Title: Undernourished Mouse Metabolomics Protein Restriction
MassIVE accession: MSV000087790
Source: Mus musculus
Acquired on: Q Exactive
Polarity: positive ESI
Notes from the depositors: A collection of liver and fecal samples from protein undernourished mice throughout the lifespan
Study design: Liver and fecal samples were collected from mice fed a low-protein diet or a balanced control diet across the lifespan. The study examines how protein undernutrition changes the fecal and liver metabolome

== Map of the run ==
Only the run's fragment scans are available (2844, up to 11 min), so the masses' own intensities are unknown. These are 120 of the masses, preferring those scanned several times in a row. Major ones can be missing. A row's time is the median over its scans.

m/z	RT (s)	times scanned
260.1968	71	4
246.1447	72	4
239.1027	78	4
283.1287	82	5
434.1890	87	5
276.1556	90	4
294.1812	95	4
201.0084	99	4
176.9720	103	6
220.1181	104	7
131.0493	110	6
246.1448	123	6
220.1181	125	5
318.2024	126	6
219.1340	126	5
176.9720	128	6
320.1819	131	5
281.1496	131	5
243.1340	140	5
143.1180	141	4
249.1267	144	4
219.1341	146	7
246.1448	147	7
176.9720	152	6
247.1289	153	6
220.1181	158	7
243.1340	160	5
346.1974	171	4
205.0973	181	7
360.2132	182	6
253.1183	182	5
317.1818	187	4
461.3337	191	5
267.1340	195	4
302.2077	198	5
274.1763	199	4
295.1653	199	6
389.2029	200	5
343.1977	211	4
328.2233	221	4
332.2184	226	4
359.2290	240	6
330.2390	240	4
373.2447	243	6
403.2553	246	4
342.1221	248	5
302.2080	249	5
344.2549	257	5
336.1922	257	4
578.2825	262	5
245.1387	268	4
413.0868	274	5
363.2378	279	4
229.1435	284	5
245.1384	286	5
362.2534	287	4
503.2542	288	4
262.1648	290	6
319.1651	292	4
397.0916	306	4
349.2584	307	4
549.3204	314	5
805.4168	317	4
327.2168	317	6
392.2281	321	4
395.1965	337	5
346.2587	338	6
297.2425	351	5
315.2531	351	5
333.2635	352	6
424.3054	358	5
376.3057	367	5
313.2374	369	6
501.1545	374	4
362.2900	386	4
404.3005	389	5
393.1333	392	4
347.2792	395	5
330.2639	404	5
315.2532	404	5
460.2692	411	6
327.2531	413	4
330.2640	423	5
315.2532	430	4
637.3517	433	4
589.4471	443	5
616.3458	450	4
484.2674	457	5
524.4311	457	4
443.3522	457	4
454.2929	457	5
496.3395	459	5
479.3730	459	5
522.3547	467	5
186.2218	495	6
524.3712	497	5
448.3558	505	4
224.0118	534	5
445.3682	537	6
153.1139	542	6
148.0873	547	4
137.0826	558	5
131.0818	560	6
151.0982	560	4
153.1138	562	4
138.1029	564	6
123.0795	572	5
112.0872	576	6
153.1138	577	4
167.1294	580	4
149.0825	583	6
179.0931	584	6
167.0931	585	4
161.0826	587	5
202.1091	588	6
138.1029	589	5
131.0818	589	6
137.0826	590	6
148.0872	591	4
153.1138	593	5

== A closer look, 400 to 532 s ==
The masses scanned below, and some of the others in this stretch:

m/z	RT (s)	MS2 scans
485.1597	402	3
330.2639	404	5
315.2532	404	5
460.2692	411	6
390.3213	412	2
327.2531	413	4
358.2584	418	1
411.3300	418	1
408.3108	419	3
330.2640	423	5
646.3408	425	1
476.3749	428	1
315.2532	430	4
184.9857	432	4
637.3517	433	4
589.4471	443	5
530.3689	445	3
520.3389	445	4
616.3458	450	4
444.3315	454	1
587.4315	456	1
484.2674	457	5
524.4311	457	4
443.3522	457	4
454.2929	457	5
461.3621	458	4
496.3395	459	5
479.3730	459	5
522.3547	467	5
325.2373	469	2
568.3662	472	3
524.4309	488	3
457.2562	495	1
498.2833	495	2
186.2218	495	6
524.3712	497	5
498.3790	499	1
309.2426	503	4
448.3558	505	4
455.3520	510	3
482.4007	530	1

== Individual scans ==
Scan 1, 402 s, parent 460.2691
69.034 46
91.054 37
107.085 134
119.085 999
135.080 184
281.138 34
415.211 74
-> Best ion formula, uncertain: C26H38NO6+. A better scan would help confirm this. Estimated probability 0.71.

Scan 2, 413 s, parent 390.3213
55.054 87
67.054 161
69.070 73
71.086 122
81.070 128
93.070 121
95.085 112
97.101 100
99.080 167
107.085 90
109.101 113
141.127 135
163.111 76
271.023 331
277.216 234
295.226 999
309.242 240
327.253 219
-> Fragment formulas: 327.253 C19H35O4+, 309.242 C19H33O3+, 295.226 C18H31O3+, 277.216 C18H29O2+, 99.080 C6H11O+, 67.054 C5H7+. Best ion formula, uncertain: C21H44NO5+. Estimated probability 0.67.

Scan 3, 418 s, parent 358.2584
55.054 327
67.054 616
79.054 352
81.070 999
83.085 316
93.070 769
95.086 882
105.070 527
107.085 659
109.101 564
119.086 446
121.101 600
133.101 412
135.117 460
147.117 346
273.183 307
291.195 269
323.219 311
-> Best ion formula, uncertain: C19H36NO5+. Estimated probability 0.72.

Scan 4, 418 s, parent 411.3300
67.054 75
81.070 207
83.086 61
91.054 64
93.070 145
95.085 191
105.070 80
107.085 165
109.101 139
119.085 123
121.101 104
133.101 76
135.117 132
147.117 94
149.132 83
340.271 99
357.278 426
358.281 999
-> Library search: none. Formula: undetermined. Small ions: 109.101 C8H13+, 107.085 C8H11+, 95.085 C7H11+, 93.070 C7H9+, 81.070 C6H9+.

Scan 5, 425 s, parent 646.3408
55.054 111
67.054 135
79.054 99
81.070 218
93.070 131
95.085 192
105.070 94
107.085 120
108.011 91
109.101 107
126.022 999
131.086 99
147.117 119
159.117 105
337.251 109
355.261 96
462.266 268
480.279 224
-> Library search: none. Formula: undetermined. Small ions: 107.085 C8H11+, 95.085 C7H11+, 93.070 C7H9+, 81.070 C6H9+, 67.054 C5H7+.

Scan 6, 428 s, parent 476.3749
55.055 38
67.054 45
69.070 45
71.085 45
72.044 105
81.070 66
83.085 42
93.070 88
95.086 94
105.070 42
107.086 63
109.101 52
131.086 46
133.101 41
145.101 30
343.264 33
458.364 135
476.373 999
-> Assigned ions: 95.086 C7H11+, 93.070 C7H9+, 72.044 C3H6NO+. Best ion formula, uncertain: C29H50NO4+. Estimated probability 0.59.

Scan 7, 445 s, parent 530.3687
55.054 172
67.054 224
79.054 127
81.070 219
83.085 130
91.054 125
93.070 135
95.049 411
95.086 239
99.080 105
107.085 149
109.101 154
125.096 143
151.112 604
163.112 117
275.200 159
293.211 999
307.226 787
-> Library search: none. Ranked ion formulas (unconfirmed): C28H52NO8+ 0.85. Assuming C28H52NO8+: peaks explained: 307.226 C19H31O3+, 293.211 C18H29O3+, 151.112 C10H15O+, 95.049 C6H7O+.

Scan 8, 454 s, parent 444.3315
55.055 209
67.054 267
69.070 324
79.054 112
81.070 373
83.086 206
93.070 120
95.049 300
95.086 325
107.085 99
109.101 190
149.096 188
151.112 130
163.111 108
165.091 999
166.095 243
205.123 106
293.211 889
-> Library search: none. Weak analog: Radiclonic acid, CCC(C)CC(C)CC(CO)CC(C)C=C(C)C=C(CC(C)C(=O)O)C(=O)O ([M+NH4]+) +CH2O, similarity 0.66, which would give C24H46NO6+. Ranked ion formulas (unconfirmed): C24H46NO6+ 0.55. Assuming C24H46NO6+: assigned ions: 165.091 C10H13O2+, 95.086 C7H11+, 81.070 C6H9+, 69.070 C5H9+.

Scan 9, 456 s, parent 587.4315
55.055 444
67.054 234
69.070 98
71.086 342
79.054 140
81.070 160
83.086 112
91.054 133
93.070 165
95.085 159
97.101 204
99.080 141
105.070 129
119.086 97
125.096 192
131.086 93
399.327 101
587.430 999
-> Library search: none. Ranked ion formulas (unconfirmed): C36H59O6+ 0.85. Small ions: 125.096 C8H13O+, 97.101 C7H13+, 71.086 C5H11+, 67.054 C5H7+, 55.055 C4H7+.

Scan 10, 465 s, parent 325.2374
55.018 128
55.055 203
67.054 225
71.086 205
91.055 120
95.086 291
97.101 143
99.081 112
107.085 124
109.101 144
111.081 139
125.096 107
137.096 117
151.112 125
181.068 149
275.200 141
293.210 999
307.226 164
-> Tentatively the lipid FA 18:3;O2 methyl ester (C19H32O4, [M+H]+). Estimated probability 0.61.

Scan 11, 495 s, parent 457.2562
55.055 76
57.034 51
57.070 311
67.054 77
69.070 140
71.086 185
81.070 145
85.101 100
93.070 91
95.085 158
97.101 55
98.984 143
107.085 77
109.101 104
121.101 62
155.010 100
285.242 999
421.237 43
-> Assigned product ions: 285.242 C17H33O3+, 57.070 C4H9+. Tentatively the lipid LPG 14:0 (C20H41O9P, [M+H]+). Estimated probability 0.67.

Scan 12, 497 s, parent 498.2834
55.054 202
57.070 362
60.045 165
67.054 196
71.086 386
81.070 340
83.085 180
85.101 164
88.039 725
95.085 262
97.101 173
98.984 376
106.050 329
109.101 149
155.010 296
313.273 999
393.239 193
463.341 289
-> Assigned ions: 313.273 C19H37O3+, 88.039 C3H6NO2+, 71.086 C5H11+. Tentatively the lipid LPS 16:0 (C22H44NO9P, [M+H]+). Estimated probability 0.59.

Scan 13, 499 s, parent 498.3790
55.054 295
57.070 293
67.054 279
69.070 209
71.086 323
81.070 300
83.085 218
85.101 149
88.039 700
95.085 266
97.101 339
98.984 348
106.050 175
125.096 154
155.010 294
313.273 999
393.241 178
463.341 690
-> Fragments: 463.341 C28H47O5+, 313.273 C19H37O3+, 97.101 C7H13+, 88.039 C3H6NO2+. Best ion formula, uncertain: C28H52NO6+. Estimated probability 0.85.

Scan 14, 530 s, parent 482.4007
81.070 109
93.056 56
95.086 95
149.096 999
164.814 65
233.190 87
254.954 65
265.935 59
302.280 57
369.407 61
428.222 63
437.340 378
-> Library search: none. Ranked ion formulas (unconfirmed): C32H52NO2+ 0.48. Small ions: 149.096 C10H13O+, 95.086 C7H11+, 81.070 C6H9+.

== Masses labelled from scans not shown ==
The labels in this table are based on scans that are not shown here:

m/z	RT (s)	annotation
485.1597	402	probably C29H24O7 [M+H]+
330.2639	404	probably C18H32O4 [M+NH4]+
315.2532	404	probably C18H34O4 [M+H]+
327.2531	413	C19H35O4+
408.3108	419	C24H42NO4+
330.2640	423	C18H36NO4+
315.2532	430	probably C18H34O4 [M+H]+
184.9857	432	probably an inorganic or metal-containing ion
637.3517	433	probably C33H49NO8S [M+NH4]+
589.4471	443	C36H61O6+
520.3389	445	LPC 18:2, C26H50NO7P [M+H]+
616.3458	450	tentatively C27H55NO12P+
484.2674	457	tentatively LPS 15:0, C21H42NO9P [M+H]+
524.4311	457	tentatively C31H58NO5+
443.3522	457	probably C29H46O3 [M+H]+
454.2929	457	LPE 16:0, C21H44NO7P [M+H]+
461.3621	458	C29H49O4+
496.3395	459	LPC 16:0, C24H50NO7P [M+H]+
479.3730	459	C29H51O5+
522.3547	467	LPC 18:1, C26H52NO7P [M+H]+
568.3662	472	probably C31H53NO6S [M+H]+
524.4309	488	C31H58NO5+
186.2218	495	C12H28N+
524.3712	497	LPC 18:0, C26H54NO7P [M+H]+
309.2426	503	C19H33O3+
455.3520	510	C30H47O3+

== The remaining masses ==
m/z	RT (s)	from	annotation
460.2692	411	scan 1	tentatively C26H38NO6+
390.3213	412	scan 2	tentatively C21H44NO5+
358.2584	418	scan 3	tentatively C19H36NO5+
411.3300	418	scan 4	unknown
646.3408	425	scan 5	unknown
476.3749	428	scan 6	tentatively C29H50NO4+
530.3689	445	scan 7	unknown
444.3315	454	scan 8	unknown
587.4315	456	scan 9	unknown
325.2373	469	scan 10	tentatively FA 18:3;O2 methyl ester, C19H32O4 [M+H]+
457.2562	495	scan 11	tentatively LPG 14:0, C20H41O9P [M+H]+
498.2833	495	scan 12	tentatively LPS 16:0, C22H44NO9P [M+H]+
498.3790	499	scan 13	tentatively C28H52NO6+
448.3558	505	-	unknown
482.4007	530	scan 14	unknown